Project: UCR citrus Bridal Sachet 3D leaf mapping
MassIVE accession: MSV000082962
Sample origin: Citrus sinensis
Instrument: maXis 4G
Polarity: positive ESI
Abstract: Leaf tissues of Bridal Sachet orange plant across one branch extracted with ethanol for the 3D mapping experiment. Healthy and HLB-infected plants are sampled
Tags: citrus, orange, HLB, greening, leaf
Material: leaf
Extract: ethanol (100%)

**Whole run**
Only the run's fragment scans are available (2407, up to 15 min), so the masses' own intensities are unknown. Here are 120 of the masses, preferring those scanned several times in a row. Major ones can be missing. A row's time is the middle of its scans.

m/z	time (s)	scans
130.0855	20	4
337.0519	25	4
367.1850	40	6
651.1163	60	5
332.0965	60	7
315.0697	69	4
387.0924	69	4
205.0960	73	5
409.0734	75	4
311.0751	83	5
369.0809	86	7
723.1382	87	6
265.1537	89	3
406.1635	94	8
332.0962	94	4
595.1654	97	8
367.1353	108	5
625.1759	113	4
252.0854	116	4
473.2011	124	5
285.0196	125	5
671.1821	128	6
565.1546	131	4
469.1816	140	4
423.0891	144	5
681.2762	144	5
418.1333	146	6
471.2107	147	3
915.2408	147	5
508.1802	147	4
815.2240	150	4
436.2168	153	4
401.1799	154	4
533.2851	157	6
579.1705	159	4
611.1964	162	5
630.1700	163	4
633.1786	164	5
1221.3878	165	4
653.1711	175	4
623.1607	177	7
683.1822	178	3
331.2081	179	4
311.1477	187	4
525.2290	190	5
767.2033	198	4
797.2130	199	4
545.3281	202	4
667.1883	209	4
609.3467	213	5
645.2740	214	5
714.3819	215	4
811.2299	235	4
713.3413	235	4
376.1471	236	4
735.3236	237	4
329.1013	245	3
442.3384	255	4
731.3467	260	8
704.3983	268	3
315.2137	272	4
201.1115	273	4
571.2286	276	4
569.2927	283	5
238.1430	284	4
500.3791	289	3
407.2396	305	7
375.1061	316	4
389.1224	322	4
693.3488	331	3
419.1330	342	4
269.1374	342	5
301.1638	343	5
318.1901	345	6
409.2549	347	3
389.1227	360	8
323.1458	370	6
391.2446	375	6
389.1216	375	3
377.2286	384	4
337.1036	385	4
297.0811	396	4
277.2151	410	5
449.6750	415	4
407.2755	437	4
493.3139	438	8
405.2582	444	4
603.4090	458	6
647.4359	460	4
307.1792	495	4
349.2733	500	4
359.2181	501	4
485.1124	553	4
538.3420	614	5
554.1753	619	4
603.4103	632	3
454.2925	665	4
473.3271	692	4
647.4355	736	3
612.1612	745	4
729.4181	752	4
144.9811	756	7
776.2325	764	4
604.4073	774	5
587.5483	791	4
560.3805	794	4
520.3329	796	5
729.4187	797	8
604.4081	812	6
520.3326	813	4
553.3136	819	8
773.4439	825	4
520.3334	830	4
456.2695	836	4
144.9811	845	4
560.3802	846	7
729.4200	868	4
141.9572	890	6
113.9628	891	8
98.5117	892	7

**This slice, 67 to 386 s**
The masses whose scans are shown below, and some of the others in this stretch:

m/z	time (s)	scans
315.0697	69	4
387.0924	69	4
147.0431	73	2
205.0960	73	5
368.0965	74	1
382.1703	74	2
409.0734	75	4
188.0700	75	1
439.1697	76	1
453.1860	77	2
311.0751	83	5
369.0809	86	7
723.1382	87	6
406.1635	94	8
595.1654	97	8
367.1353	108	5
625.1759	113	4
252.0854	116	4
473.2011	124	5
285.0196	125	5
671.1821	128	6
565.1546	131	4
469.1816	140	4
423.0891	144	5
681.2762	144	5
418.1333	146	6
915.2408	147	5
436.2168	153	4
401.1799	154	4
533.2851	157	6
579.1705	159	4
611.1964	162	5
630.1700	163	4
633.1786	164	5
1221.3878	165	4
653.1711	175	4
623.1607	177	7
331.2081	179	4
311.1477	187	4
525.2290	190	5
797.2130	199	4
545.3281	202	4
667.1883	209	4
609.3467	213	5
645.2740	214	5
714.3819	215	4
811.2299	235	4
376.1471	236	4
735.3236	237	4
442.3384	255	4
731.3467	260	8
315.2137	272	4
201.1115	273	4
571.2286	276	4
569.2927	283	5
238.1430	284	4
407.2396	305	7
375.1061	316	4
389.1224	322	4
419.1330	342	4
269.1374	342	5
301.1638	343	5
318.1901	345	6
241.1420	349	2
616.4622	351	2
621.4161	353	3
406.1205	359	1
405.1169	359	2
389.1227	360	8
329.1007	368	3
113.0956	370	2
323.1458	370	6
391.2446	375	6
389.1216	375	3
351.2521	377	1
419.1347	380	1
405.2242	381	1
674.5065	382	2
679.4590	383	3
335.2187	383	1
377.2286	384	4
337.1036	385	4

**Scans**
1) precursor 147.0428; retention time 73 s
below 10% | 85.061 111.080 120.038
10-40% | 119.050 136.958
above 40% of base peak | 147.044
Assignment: The ion is C9H7O2+. This scan alone may not settle the call.

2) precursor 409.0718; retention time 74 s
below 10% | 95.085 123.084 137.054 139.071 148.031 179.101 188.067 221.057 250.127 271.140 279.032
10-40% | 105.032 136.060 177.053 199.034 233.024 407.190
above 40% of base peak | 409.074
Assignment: [M+Na]+ of C16H18O11, probably O-Feruloylgalactaric acid, COc1cc(C=CC(=O)OC(C(=O)O)C(O)C(O)C(O)C(=O)O)ccc1O. (p = 0.79). Class: Organooxygen compounds. This scan alone may not settle the call.
Peak assignments:
95.085 = C7H11+
105.032 = C7H5O+
139.071 = C6H12NaO2+
177.053 = C10H9O3+ feruloyl acylium
199.034 = C10H8NaO3+
221.057 = C13H10NaO2+
409.074 = C16H18NaO11+ precursor
Candidates for C16H18O11 [M+Na]+, with the chance of each:
0.79 O-Feruloylgalactaric acid, COc1cc(C=CC(=O)OC(C(=O)O)C(O)C(O)C(O)C(=O)O)ccc1O
0.21 other

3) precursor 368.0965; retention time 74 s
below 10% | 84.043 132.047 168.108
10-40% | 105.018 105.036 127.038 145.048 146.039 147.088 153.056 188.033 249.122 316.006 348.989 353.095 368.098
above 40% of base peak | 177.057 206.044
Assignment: Likely formula C16H17NO9 ([M+H]+, ion C16H18NO9+). This scan alone may not settle the call. (p = 0.92).
Peak assignments:
84.043 = C4H6NO+
105.018 = C3H5O4+
127.038 = C6H7O3+
145.048 = C6H9O4+
188.033 = C10H6NO3+
206.044 = C10H8NO4+
368.098 = C16H18NO9+ precursor
Candidates for C16H17NO9 [M+H]+, with the chance of each:
0.13 Xanthurenate-8-O-glucoside, O=C(O)c1cc(O)c2cccc(OC3OC(CO)C(O)C(O)C3O)c2n1
0.87 other

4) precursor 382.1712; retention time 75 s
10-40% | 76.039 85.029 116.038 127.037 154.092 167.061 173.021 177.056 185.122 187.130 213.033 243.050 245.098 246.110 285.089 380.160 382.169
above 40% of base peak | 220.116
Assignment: [M+H]+ of C15H27NO10; a weak lead is CC(C)(COC1OC(CO)C(O)C(O)C1O)C(O)C(=O)NCCC(=O)O or something close to it. (p = 0.52). Class: Fatty Acyls. This scan alone may not settle the call.
Peak assignments:
76.039 = C2H6NO2+
85.029 = C4H5O2+
127.037 = C6H7O3+
187.130 = C10H19O3+
220.116 = C9H18NO5+
246.110 = C14H16NO3+
382.169 = C15H28NO10+ precursor
Candidates for C15H27NO10 [M+H]+, with the chance of each:
0.21 CC(C)(COC1OC(CO)C(O)C(O)C1O)C(O)C(=O)NCCC(=O)O
0.79 other

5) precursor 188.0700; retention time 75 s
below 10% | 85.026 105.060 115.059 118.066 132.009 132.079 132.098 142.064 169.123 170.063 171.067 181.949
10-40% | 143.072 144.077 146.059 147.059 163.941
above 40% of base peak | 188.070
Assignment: The ion is C11H10NO2+.

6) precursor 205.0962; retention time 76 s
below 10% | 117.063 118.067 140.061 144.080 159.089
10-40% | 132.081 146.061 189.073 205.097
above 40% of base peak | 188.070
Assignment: Formula C11H12N2O2, ion [M+H]+. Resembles Tryptophan (c1[nH]c2ccccc2c1CC(N)C(=O)O) but not peak for peak; possibly an isomer. Could also be O=C(O)CNCc1c[nH]c2ccccc12. Belongs to Organoheterocyclic compounds / Indoles and derivatives.
Peak assignments:
132.081 = C9H10N+ loss of C2H3NO2
144.080 = C10H10N+ loss of CH3NO2
146.061 = C9H8NO+ loss of C2H5NO
188.070 = C11H10NO2+ loss of NH3
205.097 = C11H13N2O2+ precursor

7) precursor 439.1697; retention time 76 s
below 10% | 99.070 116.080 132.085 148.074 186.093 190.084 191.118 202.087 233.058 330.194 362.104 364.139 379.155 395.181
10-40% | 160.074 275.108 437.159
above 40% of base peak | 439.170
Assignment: Likely formula C20H26N2O9 ([M+H]+, ion C20H27N2O9+). This scan alone may not settle the call. (p = 0.93).
Peak assignments:
148.074 = C9H10NO+
160.074 = C10H10NO+
190.084 = C11H12NO2+
191.118 = C11H15N2O+
202.087 = C12H12NO2+
233.058 = C16H9O2+
364.139 = C18H22NO7+ loss of C2H5NO2
395.181 = C19H27N2O7+ loss of CO2
439.170 = C20H27N2O9+ precursor
Candidates for C20H26N2O9 [M+H]+, with the chance of each:
0.16 CNCCc1c[nH]c2ccc(OC3OC(COC(=O)CC(=O)O)C(O)C(O)C3O)cc12 (in silico)
0.84 other

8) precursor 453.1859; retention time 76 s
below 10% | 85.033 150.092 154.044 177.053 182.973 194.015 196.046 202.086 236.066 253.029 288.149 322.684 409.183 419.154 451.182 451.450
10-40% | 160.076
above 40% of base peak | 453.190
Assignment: Likely formula C21H28N2O9 ([M+H]+, ion C21H29N2O9+). This scan alone may not settle the call. (p = 0.90).
Peak assignments:
150.092 = C9H12NO+
160.076 = C10H10NO+
177.053 = C10H9O3+
196.046 = C5H10NO7+
202.086 = C12H12NO2+
253.029 = C6H9N2O9+
453.190 = C21H29N2O9+ precursor
Candidates for C21H28N2O9 [M+H]+, with the chance of each:
0.10 CN(C)CCc1c[nH]c2ccc(OC3OC(COC(=O)CC(=O)O)C(O)C(O)C3O)cc12 (in silico)
0.05 CN(C)CCc1c[nH]c2cccc(OC3OC(COC(=O)CC(=O)O)C(O)C(O)C3O)c12 (in silico)
0.85 other

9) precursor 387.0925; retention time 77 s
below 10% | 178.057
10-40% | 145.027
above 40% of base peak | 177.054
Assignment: Likely formula C16H18O11 ([M+H]+, ion C16H19O11+). This scan alone may not settle the call. (p = 0.92).
Peak assignments:
145.027 = C9H5O2+
177.054 = C10H9O3+
Candidates for C16H18O11 [M+H]+, with the chance of each:
0.26 O-Feruloylgalactaric acid, COc1cc(C=CC(=O)OC(C(=O)O)C(O)C(O)C(O)C(=O)O)ccc1O
0.74 other

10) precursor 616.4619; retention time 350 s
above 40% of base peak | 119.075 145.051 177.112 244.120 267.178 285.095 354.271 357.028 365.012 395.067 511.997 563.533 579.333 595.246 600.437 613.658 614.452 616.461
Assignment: Tentative composition C30H66NO11+. This scan alone may not settle the call. Much of the strong signal is not assigned to this ion.

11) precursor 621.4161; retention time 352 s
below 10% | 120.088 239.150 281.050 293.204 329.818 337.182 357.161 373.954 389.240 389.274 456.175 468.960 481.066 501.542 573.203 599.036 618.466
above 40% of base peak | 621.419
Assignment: The ion is C30H62NaO11+. This ion alone may not settle the call.

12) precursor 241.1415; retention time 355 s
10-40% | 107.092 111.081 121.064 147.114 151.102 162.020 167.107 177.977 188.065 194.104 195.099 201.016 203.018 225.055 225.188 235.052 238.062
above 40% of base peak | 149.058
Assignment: Tentative composition C13H21O4+. This scan alone may not settle the call. Much of the strong signal is not assigned to this ion.

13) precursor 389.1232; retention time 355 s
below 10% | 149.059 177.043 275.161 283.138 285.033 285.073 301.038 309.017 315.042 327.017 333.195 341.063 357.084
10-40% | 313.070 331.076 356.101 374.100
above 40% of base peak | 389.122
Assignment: The ion is C20H21O8+. This scan alone may not settle the call.

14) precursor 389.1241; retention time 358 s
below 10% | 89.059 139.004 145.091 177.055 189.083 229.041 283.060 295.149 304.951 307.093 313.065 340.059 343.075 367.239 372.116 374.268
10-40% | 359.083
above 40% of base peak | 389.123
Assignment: The ion is C20H21O8+. This scan alone may not settle the call.

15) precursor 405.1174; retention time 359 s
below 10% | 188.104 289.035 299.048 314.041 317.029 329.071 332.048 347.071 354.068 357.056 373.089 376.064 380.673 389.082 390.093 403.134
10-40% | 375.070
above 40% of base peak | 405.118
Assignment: Likely formula C20H20O9 ([M+H]+, ion C20H21O9+). (p = 0.81). Class: Flavonoids.
Peak assignments:
289.035 = C14H9O7+
317.029 = C15H9O8+ loss of C5H12O
373.089 = C19H17O8+ loss of CH4O
375.070 = C18H15O9+ loss of C2H6
389.082 = C19H17O9+ loss of CH4
405.118 = C20H21O9+ precursor
Candidates for C20H20O9 [M+H]+, with the chance of each:
0.18 5,3'-dihydroxy-3,6,7,8,4'-pentamethoxyflavone, COc1ccc(-c2oc3c(OC)c(OC)c(OC)c(O)c3c(=O)c2OC)cc1O
0.06 5,4'-Dihydroxy-3,6,7,8,3'-pentamethoxyflavone, COc1cc(-c2oc3c(OC)c(OC)c(OC)c(O)c3c(=O)c2OC)ccc1O
0.04 COc1cc(-c2oc3c(OC)c(OC)c(O)c(OC)c3c(=O)c2OC)ccc1O
0.03 3,5-dihydroxy-6,7,8,3',4'-pentamethoxyflavone, COc1ccc(-c2oc3c(OC)c(OC)c(OC)c(O)c3c(=O)c2O)cc1OC
0.03 COc1cc(-c2oc3c(OC)c(OC)c(OC)c(OC)c3c(=O)c2O)ccc1O
0.66 other

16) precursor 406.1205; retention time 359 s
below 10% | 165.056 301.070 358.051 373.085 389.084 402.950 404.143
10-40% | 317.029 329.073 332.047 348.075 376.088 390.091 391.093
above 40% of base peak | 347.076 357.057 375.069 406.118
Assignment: Likely formula C20H20O9 ([M+H]+, ion C20H21O9+). The selected precursor is its M+1 isotope peak. (p = 0.76)

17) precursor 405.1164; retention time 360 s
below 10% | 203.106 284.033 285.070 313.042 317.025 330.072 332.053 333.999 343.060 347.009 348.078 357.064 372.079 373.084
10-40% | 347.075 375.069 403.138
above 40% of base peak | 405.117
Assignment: Tentative composition C20H21O9+.

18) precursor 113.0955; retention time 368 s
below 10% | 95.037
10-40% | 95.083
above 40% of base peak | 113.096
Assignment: The ion is C7H13O+. This scan alone may not settle the call.

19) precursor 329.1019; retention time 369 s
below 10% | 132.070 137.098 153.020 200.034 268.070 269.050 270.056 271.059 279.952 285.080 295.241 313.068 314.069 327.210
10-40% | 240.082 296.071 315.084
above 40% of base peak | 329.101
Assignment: The ion is C18H17O6+. This scan alone may not settle the call.

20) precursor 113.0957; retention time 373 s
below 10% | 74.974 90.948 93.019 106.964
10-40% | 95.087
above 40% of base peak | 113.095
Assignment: The ion is C7H13O+. This scan alone may not settle the call.

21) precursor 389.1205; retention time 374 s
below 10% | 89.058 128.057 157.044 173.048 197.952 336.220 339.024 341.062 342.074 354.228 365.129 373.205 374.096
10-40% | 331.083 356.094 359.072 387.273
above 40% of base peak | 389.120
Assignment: Tentative composition C20H21O8+. This scan alone may not settle the call.

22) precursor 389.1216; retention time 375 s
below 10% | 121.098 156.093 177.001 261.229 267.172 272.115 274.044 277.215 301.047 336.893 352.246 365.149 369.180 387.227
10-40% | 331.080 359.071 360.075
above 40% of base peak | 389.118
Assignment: Tentative composition C20H21O8+. This scan alone may not settle the call.

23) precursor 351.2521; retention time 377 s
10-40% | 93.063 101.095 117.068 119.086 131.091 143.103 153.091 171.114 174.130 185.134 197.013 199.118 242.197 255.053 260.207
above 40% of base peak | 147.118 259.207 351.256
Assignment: By mass alone: 119.086 C9H11+.

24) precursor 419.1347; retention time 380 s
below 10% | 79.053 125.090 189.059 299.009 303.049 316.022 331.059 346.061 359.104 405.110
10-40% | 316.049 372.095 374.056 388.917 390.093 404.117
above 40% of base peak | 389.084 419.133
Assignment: Tentative composition C21H23O9+.

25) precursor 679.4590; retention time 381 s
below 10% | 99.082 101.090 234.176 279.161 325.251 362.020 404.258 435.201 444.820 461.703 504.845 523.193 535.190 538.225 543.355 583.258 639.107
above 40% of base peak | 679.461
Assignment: Tentative composition C33H68NaO12+. This ion alone may not settle the call.

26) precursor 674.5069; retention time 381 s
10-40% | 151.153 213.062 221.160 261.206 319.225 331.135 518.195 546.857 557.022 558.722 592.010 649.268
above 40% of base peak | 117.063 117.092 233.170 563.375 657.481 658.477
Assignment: Tentative composition C33H72NO12+. This ion alone may not settle the call. Much of the strong signal is not assigned to this ion.

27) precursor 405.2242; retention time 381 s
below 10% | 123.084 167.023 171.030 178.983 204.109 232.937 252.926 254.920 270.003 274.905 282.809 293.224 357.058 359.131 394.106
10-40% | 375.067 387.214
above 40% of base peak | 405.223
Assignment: Neutral losses: H2O to 387.214.

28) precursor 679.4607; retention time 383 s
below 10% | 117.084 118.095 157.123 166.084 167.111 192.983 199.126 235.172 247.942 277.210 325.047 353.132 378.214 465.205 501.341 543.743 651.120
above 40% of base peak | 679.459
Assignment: Tentative composition C33H68NaO12+. This ion alone may not settle the call.

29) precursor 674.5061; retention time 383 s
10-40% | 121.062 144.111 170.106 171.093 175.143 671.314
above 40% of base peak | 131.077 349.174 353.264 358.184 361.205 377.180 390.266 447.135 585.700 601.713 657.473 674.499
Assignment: Tentative composition C33H72NO12+. This ion alone may not settle the call. Much of the strong signal is not assigned to this ion.

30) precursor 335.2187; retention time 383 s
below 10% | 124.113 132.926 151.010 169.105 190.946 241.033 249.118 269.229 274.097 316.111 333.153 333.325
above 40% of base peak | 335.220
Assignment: Tentative composition C18H32NaO4+. This scan alone may not settle the call.

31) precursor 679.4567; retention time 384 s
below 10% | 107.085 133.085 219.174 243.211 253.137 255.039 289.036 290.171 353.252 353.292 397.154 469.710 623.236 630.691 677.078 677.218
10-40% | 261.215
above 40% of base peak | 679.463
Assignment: Tentative composition C33H68NaO12+. This ion alone may not settle the call.

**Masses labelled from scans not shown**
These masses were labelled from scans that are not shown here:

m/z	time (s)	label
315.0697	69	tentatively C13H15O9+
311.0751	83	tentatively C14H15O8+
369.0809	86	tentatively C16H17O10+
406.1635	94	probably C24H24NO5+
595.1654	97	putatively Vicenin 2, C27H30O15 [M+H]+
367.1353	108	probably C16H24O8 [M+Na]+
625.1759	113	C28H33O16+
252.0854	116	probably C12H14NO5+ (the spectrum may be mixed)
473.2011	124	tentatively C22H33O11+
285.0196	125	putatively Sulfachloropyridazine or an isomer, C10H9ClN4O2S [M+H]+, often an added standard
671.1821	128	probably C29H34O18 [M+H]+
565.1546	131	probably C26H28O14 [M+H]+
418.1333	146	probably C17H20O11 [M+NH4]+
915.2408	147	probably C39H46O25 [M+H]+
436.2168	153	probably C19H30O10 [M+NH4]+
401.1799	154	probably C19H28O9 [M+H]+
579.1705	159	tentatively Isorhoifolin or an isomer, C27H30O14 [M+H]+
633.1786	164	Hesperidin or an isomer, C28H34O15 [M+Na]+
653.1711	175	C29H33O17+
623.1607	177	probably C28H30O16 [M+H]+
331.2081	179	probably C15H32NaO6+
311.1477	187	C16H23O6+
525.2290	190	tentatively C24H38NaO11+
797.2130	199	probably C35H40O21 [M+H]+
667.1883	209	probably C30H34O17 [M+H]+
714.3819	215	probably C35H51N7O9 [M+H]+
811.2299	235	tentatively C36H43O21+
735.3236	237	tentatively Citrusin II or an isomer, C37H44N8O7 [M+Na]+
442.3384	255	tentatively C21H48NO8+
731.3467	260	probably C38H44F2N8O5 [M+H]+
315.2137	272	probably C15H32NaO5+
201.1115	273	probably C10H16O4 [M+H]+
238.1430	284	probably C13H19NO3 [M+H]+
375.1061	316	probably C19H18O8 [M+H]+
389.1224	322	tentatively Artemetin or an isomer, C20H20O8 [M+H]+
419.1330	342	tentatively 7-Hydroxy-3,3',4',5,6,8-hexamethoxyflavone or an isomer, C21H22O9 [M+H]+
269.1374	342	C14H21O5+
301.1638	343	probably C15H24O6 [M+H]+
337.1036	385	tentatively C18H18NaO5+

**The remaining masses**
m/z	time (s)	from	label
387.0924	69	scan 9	probably C16H18O11 [M+H]+
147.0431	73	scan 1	probably C9H7O2+
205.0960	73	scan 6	tentatively Tryptophan or an isomer, C11H12N2O2 [M+H]+
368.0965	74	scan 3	probably C16H17NO9 [M+H]+
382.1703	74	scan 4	tentatively CC(C)(COC1OC(CO)C(O)C(O)C1O)C(O)C(=O)NCCC(=O)O or an isomer, C15H27NO10 [M+H]+
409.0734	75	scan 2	likely O-Feruloylgalactaric acid, C16H18O11 [M+Na]+
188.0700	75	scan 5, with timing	probably [M+H-NH3]+ of the molecule that gives 205.0960 (tentatively Tryptophan or an isomer)
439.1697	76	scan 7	probably C20H26N2O9 [M+H]+
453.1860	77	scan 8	probably C21H28N2O9 [M+H]+
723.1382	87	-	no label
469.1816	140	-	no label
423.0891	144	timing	probably [M+Na]+ of the molecule that gives 418.1333 (C17H20O11)
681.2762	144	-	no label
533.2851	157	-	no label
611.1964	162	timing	probably [M+H]+ of the molecule that gives 633.1786 (Hesperidin or an isomer)
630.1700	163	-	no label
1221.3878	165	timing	probably [2M+H]+ of the molecule that gives 633.1786 (Hesperidin or an isomer)
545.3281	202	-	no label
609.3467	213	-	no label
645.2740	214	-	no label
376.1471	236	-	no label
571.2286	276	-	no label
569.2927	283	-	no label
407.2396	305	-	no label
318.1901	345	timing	probably [M+NH4]+ of the molecule that gives 301.1638 (C15H24O6)
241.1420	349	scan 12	tentatively C13H21O4+ (the spectrum may be mixed)
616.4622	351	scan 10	tentatively C30H66NO11+ (the spectrum may be mixed)
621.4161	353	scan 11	probably C30H62NaO11+
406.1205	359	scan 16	perhaps an isotope peak of C20H21O9+
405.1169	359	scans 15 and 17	probably C20H20O9 [M+H]+
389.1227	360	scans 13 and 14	probably C20H21O8+
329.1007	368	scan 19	probably C18H17O6+
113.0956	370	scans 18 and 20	probably C7H13O+
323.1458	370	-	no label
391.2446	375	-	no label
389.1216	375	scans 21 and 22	tentatively C20H21O8+
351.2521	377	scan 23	no label
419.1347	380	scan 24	tentatively C21H23O9+
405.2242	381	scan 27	no label
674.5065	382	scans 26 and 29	tentatively C33H72NO12+ (the spectrum may be mixed)
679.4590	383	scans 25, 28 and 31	tentatively C33H68NaO12+
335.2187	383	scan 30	tentatively C18H32NaO4+
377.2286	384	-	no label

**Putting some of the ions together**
- At 73 s, 2 masses probably come from one molecule, tentatively Tryptophan or an isomer (C11H12N2O2): 205.0960 [M+H]+ and 188.0700 [M+H-NH3]+.
- At 146 s, 2 masses probably come from one molecule, C17H20O11: 418.1333 [M+NH4]+ and 423.0891 [M+Na]+.
- At 164 s, 3 masses probably come from one molecule, Hesperidin or an isomer (C28H34O15): 633.1786 [M+Na]+, 611.1964 [M+H]+ and 1221.3878 [2M+H]+.
- At 343 s, 2 masses probably come from one molecule, C15H24O6: 301.1638 [M+H]+ and 318.1901 [M+NH4]+.